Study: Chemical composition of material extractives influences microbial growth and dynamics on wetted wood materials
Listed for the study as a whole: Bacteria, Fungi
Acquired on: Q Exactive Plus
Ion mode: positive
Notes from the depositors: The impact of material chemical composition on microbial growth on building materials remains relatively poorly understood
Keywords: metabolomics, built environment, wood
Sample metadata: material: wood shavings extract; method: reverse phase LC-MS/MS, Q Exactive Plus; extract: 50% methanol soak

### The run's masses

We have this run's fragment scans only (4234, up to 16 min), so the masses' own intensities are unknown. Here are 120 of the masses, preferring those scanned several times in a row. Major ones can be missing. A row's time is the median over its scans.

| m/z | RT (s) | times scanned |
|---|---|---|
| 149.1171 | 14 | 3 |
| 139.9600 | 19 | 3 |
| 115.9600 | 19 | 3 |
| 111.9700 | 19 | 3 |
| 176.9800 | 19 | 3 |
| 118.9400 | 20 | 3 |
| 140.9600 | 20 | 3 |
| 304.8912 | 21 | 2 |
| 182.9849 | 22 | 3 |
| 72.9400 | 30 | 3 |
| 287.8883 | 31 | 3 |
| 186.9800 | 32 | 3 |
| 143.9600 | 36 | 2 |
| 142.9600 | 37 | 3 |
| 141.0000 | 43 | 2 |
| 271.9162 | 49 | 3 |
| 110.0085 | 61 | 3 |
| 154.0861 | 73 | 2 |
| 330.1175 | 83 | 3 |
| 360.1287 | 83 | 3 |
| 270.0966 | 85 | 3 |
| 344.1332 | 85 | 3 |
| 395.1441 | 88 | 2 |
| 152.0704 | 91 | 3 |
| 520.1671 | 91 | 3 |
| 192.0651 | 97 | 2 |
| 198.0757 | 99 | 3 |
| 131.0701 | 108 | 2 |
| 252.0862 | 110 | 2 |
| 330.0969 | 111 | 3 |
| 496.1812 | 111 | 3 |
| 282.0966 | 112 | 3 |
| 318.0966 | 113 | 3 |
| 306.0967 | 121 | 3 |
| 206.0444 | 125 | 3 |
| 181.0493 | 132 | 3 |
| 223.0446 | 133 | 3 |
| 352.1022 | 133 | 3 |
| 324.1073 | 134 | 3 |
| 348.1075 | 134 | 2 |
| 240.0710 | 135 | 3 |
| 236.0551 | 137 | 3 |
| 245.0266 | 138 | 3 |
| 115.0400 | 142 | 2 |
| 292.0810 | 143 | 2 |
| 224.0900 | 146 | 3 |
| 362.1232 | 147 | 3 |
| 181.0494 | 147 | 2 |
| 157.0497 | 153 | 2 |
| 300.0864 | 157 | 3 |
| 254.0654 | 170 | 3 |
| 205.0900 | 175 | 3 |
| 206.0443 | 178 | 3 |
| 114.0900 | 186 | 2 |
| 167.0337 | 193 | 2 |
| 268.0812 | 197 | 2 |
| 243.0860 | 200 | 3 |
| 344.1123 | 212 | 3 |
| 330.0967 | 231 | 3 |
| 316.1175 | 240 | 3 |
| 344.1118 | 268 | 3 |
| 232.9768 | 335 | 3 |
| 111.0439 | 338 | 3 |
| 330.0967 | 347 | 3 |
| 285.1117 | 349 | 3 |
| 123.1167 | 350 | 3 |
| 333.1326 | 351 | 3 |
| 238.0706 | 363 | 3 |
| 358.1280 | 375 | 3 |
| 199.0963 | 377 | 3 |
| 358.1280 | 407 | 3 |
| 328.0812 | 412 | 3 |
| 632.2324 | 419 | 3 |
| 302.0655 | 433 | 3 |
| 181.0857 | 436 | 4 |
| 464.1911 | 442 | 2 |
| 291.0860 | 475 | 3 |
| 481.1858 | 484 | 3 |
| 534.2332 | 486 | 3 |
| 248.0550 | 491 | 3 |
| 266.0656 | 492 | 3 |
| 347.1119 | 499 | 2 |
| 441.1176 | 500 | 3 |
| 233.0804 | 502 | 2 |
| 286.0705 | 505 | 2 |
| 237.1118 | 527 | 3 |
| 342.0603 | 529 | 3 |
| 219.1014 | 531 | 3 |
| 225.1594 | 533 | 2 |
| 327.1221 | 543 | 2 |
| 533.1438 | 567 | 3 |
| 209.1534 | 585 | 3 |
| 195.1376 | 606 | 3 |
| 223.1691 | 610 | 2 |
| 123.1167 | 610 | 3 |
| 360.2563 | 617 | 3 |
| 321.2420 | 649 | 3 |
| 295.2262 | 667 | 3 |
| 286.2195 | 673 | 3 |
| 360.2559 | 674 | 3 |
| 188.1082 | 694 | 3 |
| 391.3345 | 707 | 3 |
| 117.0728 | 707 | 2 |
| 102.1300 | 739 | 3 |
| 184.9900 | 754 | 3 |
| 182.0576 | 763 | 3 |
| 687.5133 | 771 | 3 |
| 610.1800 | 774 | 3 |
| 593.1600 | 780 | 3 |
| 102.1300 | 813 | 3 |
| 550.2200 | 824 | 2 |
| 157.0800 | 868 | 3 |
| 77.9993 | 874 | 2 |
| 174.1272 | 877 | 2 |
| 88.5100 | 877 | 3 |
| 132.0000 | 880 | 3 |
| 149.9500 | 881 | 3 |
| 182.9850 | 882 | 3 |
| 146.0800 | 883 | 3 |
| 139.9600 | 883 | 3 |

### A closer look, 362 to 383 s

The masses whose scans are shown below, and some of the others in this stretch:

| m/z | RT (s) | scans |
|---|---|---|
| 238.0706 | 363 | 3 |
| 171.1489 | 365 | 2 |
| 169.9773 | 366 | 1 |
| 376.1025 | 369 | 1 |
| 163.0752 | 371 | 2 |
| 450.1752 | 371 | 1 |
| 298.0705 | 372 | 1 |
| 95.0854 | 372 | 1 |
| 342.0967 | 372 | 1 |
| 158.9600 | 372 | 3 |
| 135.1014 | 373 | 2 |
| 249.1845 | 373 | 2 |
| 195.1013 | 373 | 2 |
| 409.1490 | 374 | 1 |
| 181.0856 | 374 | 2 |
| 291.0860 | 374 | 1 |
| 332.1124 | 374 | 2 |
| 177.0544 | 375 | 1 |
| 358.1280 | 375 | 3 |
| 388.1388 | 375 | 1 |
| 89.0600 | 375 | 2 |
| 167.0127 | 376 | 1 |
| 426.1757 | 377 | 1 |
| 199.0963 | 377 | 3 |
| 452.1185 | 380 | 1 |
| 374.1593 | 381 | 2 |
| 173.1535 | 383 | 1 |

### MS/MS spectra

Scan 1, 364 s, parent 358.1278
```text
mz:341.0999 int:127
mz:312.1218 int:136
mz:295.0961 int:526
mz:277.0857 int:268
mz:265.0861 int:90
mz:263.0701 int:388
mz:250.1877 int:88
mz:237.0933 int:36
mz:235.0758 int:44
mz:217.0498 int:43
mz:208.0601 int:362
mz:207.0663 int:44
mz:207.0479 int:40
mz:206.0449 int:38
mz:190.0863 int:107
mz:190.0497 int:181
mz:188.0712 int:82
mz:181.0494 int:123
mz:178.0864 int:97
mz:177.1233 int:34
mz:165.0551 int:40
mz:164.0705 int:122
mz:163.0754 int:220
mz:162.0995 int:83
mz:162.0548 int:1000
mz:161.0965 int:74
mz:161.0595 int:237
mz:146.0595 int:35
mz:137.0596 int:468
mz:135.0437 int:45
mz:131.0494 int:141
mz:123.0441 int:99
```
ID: Ion formula C19H20NO6+; adduct and structure open. Confidence 0.98.
Peak formulas, by exact mass: m/z 123.0441 C7H7O2+ | m/z 131.0494 C9H7O+ | m/z 135.0437 C8H7O2+ | m/z 137.0596 C8H9O2+ | m/z 161.0595 C10H9O2+ | m/z 161.0965 C11H13O+ | m/z 162.0548 C9H8NO2+ | m/z 163.0754 C10H11O2+ | m/z 164.0705 C9H10NO2+ | m/z 165.0551 C9H9O3+ | m/z 178.0864 C10H12NO2+ | m/z 181.0494 C9H9O4+ | m/z 188.0712 C11H10NO2+ | m/z 190.0497 C10H8NO3+ | m/z 190.0863 C11H12NO2+ | m/z 208.0601 C10H10NO4+ | m/z 217.0498 C12H9O4+ | m/z 235.0758 C16H11O2+ | m/z 263.0701 C17H11O3+ | m/z 265.0861 C17H13O3+ loss of C2H7NO3 | m/z 277.0857 C18H13O3+ | m/z 295.0961 C18H15O4+ loss of CH5NO2 | m/z 312.1218 C18H18NO4+ loss of CH2O2 | m/z 341.0999 C19H17O6+ loss of NH3

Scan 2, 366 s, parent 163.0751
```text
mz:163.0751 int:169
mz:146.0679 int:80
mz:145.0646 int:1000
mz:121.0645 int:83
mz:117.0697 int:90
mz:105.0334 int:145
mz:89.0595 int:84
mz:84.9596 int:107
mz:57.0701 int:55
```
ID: Ion formula C10H11O2+; adduct and structure open. Confidence 1.00.
Peak formulas, by exact mass: m/z 105.0334 C7H5O+ loss of C3H6O | m/z 117.0697 C9H9+ loss of CH2O2 | m/z 121.0645 C8H9O+ loss of C2H2O | m/z 145.0646 C10H9O+ loss of H2O | m/z 163.0751 C10H11O2+ precursor

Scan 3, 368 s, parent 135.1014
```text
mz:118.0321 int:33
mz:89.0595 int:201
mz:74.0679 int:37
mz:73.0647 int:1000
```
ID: [M+H]+ of C6H14O3, probably 2-(2-Ethoxyethoxy)ethanol, CCOCCOCCO. Confidence 0.80.
Chance of each structure for C6H14O3 [M+H]+: 2-(2-Ethoxyethoxy)ethanol, CCOCCOCCO, p=0.80 | other, p=0.20
Peak formulas, by exact mass: m/z 73.0647 C4H9O+ (piece *CCOCC) | m/z 89.0595 C4H9O2+ loss of C2H6O

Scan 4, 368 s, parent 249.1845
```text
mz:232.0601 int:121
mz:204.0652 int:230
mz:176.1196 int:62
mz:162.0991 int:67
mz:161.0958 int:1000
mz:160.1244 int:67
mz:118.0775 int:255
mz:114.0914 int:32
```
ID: Likely formula C16H24O2 ([M+H]+, ion C16H25O2+). Confidence 0.90.
Peak formulas, by exact mass: m/z 118.0775 C9H10+• | m/z 161.0958 C11H13O+ loss of C5H12O

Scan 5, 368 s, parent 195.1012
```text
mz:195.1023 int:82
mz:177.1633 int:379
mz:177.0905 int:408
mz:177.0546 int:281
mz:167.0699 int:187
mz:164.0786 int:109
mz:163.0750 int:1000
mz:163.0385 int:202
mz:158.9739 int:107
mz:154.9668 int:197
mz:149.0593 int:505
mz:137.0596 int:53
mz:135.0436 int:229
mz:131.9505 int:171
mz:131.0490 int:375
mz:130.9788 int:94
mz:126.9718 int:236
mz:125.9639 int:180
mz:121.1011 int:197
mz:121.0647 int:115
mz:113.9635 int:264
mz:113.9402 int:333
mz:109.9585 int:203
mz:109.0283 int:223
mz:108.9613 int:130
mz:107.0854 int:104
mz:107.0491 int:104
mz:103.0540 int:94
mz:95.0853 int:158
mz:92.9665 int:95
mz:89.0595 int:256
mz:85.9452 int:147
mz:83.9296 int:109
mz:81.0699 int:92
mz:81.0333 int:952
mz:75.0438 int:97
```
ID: Likely formula C11H14O3 ([M+H]+, ion C11H15O3+). Confidence 0.88.
Peak formulas, by exact mass: m/z 75.0438 C3H7O2+ | m/z 81.0333 C5H5O+ | m/z 81.0699 C6H9+ | m/z 95.0853 C7H11+ | m/z 103.0540 C8H7+ loss of C3H8O3 | m/z 107.0491 C7H7O+ loss of C4H8O2 | m/z 107.0854 C8H11+ loss of C3H4O3 | m/z 109.0283 C6H5O2+ loss of C5H10O | m/z 121.0647 C8H9O+ loss of C3H6O2 | m/z 121.1011 C9H13+ loss of C2H2O3 | m/z 131.0490 C9H7O+ | m/z 135.0436 C8H7O2+ loss of C3H8O | m/z 137.0596 C8H9O2+ loss of C3H6O | m/z 149.0593 C9H9O2+ loss of C2H6O | m/z 163.0750 C10H11O2+ loss of CH4O | m/z 167.0699 C9H11O3+ loss of C2H4 | m/z 177.0905 C11H13O2+ loss of H2O | m/z 195.1023 C11H15O3+ precursor

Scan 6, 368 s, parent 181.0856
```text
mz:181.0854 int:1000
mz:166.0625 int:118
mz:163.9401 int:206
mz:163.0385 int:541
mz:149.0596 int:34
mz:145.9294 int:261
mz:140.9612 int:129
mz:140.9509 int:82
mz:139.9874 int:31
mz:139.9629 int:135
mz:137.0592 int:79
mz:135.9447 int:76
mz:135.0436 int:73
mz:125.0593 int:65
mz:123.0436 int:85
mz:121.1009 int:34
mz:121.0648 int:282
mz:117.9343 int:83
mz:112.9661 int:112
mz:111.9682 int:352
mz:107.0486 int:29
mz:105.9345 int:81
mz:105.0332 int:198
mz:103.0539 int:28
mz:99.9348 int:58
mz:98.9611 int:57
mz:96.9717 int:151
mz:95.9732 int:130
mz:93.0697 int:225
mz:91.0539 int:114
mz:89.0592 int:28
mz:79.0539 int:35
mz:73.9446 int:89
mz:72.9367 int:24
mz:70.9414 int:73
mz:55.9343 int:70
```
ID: Likely formula C10H12O3 ([M+H]+, ion C10H13O3+).

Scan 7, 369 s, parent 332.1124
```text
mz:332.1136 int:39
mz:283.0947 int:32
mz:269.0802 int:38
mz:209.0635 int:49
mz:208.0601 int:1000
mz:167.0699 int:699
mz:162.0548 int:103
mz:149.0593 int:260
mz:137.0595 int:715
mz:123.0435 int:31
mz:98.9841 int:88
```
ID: Likely formula C17H17NO6 ([M+H]+, ion C17H18NO6+). Confidence 0.95.
Chance of each structure for C17H17NO6 [M+H]+: O=C(O)C1(Cc2ccc(O)c(O)c2)NCCc2cc(O)c(O)cc21, p=0.16 | O=C(O)C1Cc2cc(O)c(O)cc2C(Cc2ccc(O)c(O)c2)N1 (in silico), p=0.16 | other, p=0.68
Peak formulas, by exact mass: m/z 137.0595 C8H9O2+ | m/z 149.0593 C9H9O2+ | m/z 162.0548 C9H8NO2+ | m/z 167.0699 C9H11O3+ | m/z 208.0601 C10H10NO4+ | m/z 332.1136 C17H18NO6+ precursor

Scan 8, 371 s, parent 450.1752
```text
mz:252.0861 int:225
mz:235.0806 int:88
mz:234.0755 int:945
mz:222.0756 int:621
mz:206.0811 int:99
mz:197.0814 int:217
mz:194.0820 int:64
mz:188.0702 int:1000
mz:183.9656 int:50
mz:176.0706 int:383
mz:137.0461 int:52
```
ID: Ion formula C22H28NO9+; adduct and structure open. Another ion of the same compound would help confirm this. Confidence 0.94.
Peak formulas, by exact mass: m/z 176.0706 C10H10NO2+ | m/z 188.0702 C11H10NO2+ | m/z 194.0820 C10H12NO3+ | m/z 197.0814 C10H13O4+ | m/z 206.0811 C11H12NO3+ | m/z 222.0756 C11H12NO4+ | m/z 234.0755 C12H12NO4+ | m/z 252.0861 C12H14NO5+

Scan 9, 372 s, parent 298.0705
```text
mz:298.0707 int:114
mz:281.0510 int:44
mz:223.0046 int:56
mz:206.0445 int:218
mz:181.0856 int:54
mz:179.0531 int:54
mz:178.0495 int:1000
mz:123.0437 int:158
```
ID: Likely formula C16H11NO5 ([M+H]+, ion C16H12NO5+). Confidence 0.97.
Chance of each structure for C16H11NO5 [M+H]+: O=C(c1ccc(O)c(O)c1)c1nccc2cc(O)c(O)cc12, p=0.43 | N#CC(=Cc1ccc(O)c(O)c1)C(=O)c1ccc(O)c(O)c1, p=0.19 | other, p=0.38
Peak formulas, by exact mass: m/z 123.0437 C7H7O2+ | m/z 178.0495 C9H8NO3+ | m/z 206.0445 C10H8NO4+ loss of C6H4O | m/z 298.0707 C16H12NO5+ precursor

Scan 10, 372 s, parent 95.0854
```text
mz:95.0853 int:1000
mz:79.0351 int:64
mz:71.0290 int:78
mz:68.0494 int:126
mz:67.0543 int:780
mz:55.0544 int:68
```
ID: Ion formula C7H11+; adduct and structure open. Confidence 0.99.
Peak formulas, by exact mass: m/z 55.0544 C4H7+ loss of C3H4 | m/z 67.0543 C5H7+ loss of C2H4 | m/z 95.0853 C7H11+ precursor

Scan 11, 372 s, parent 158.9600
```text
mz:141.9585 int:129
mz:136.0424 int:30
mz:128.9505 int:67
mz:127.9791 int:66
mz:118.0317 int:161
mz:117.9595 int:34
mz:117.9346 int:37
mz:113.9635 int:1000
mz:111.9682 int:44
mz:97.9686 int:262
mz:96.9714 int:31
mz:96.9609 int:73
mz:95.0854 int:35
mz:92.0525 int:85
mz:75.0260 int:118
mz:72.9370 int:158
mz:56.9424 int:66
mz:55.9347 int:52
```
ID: Likely inorganic or metal-containing ion. Confidence 0.80.

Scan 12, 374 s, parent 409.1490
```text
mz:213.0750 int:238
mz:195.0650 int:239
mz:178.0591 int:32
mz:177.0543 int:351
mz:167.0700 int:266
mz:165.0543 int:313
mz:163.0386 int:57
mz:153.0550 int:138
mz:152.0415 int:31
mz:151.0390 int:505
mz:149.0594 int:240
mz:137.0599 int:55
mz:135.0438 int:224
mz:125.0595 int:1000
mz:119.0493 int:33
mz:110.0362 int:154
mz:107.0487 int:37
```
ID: Likely formula C20H24O9 ([M+H]+, ion C20H25O9+). Confidence 0.87.
Chance of each structure for C20H24O9 [M+H]+: COc1cc(C(=O)C(CO)Oc2ccc(C(O)C(O)CO)cc2OC)ccc1O (in silico), p=0.08 | COc1cc(C(O)C(CO)Oc2c(OC)cc(C(=O)CO)cc2OC)ccc1O, p=0.03 | other, p=0.89
Peak formulas, by exact mass: m/z 110.0362 C6H6O2+• | m/z 125.0595 C7H9O2+ | m/z 135.0438 C8H7O2+ | m/z 137.0599 C8H9O2+ | m/z 149.0594 C9H9O2+ | m/z 151.0390 C8H7O3+ | m/z 153.0550 C8H9O3+ | m/z 163.0386 C9H7O3+ | m/z 165.0543 C9H9O3+ | m/z 167.0700 C9H11O3+ | m/z 177.0543 C10H9O3+ | m/z 195.0650 C10H11O4+ | m/z 213.0750 C10H13O5+

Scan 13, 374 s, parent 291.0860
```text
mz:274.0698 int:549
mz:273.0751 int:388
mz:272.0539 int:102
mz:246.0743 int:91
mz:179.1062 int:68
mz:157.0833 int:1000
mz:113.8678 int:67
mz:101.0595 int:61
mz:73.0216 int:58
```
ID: Ion formula C15H15O6+; adduct and structure open. A better scan would help confirm this. Much of the strong signal is not assigned to this ion.

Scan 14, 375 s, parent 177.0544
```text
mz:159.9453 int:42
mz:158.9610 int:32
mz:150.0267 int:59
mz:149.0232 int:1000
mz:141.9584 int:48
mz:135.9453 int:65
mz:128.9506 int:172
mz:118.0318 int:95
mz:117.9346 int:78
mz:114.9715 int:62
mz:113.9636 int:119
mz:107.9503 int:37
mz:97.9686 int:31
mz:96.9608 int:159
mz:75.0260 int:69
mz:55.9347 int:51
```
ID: [M+H-H2O]+ of C10H10O4; probably Monoethyl phthalate, CCOC(=O)c1ccccc1C(=O)O or a near isomer. Confidence 0.78.
Chance of each structure for C10H10O4 [M+H-H2O]+: Monoethyl phthalate, CCOC(=O)c1ccccc1C(=O)O, p=0.26 | other, p=0.74
Peak formulas, by exact mass: m/z 149.0232 C8H5O3+ loss of C2H4

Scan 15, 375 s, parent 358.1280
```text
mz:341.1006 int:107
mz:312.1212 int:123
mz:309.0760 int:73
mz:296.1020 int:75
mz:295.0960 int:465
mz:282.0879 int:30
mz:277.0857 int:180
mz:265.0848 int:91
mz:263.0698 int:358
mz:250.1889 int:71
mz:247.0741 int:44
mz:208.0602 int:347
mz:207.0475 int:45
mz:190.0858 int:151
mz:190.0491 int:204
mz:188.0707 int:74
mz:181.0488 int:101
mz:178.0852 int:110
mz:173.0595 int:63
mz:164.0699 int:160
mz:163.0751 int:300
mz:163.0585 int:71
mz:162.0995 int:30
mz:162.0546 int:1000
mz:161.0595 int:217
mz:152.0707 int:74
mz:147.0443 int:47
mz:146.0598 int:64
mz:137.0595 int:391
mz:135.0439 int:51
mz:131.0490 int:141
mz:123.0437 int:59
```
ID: Ion formula C19H20NO6+; adduct and structure open. Confidence 0.98.
Peak formulas, by exact mass: m/z 123.0437 C7H7O2+ | m/z 131.0490 C9H7O+ | m/z 135.0439 C8H7O2+ | m/z 137.0595 C8H9O2+ | m/z 146.0598 C9H8NO+ | m/z 147.0443 C9H7O2+ | m/z 152.0707 C8H10NO2+ | m/z 161.0595 C10H9O2+ | m/z 162.0546 C9H8NO2+ | m/z 163.0751 C10H11O2+ | m/z 164.0699 C9H10NO2+ | m/z 173.0595 C11H9O2+ | m/z 178.0852 C10H12NO2+ | m/z 181.0488 C9H9O4+ | m/z 188.0707 C11H10NO2+ | m/z 190.0491 C10H8NO3+ | m/z 190.0858 C11H12NO2+ | m/z 208.0602 C10H10NO4+ | m/z 247.0741 C17H11O2+ | m/z 263.0698 C17H11O3+ | m/z 265.0848 C17H13O3+ loss of C2H7NO3 | m/z 277.0857 C18H13O3+ | m/z 295.0960 C18H15O4+ loss of CH5NO2 | m/z 309.0760 C18H13O5+ | m/z 312.1212 C18H18NO4+ loss of CH2O2 | m/z 341.1006 C19H17O6+ loss of NH3

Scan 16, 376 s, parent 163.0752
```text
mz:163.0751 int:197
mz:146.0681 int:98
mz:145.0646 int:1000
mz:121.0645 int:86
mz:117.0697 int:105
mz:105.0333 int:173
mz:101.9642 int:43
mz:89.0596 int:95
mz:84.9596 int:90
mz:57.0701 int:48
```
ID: Ion formula C10H11O2+; adduct and structure open. Confidence 1.00.
Peak formulas, by exact mass: m/z 105.0333 C7H5O+ loss of C3H6O | m/z 117.0697 C9H9+ loss of CH2O2 | m/z 121.0645 C8H9O+ loss of C2H2O | m/z 145.0646 C10H9O+ loss of H2O | m/z 163.0751 C10H11O2+ precursor

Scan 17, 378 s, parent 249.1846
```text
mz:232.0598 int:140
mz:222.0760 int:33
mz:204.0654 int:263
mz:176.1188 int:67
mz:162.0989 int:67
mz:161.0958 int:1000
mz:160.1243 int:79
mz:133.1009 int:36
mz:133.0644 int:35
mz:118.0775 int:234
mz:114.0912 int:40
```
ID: Likely formula C16H24O2 ([M+H]+, ion C16H25O2+). Confidence 0.90.
Peak formulas, by exact mass: m/z 118.0775 C9H10+• | m/z 161.0958 C11H13O+ loss of C5H12O

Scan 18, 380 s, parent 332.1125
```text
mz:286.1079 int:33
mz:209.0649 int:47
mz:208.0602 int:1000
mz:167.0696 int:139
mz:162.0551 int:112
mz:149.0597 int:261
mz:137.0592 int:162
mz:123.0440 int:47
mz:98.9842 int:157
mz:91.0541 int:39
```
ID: Likely formula C17H17NO6 ([M+H]+, ion C17H18NO6+). Confidence 0.98.
Chance of each structure for C17H17NO6 [M+H]+: O=C(O)C1(Cc2ccc(O)c(O)c2)NCCc2cc(O)c(O)cc21, p=0.16 | O=C(O)C1Cc2cc(O)c(O)cc2C(Cc2ccc(O)c(O)c2)N1 (in silico), p=0.16 | other, p=0.68
Peak formulas, by exact mass: m/z 123.0440 C7H7O2+ | m/z 137.0592 C8H9O2+ | m/z 149.0597 C9H9O2+ | m/z 162.0551 C9H8NO2+ | m/z 167.0696 C9H11O3+ | m/z 208.0602 C10H10NO4+

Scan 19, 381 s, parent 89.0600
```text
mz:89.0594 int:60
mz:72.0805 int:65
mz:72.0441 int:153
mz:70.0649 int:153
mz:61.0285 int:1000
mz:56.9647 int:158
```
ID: Mass differences fit C2H4 to 61.0285. By mass alone: 61.0285 C2H5O2+.

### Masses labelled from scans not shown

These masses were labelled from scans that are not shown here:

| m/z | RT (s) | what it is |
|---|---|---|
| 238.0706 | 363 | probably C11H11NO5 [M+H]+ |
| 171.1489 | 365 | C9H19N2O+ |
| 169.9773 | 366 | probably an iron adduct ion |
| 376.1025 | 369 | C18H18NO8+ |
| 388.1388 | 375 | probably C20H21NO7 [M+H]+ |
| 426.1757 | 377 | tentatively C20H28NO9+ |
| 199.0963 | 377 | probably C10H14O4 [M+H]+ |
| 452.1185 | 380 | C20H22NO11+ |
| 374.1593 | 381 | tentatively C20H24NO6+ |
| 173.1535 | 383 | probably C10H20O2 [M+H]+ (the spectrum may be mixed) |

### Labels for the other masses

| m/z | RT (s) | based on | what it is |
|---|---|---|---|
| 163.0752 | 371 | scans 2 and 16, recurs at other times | C10H11O2+ (perhaps background, or a peak's tail) |
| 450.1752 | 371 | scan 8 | probably C22H28NO9+ |
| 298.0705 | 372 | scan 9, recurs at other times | probably C16H11NO5 [M+H]+ (perhaps background, or a peak's tail) |
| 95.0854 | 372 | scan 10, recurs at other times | C7H11+ (perhaps background, or a peak's tail) |
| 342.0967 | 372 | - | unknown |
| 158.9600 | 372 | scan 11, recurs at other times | probably an inorganic or metal-containing ion (perhaps background, or a peak's tail) |
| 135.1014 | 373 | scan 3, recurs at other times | likely 2-(2-Ethoxyethoxy)ethanol, C6H14O3 [M+H]+, usually a lab contaminant (perhaps background, or a peak's tail) |
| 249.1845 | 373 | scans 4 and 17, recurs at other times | probably C16H24O2 [M+H]+ (perhaps background, or a peak's tail) |
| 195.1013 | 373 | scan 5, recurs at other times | probably C11H14O3 [M+H]+ (perhaps background, or a peak's tail) |
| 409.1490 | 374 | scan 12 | probably C20H24O9 [M+H]+ |
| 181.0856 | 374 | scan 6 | probably C10H12O3 [M+H]+ |
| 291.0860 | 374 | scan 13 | probably C15H15O6+ (the spectrum may be mixed) |
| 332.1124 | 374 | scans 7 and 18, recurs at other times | probably C17H17NO6 [M+H]+ (perhaps background, or a peak's tail) |
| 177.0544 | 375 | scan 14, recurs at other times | likely Monoethyl phthalate or an isomer, C10H10O4 [M+H-H2O]+, usually a lab contaminant (perhaps background, or a peak's tail) |
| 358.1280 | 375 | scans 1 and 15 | C19H20NO6+ |
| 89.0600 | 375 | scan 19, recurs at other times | unknown (perhaps background, or a peak's tail) |
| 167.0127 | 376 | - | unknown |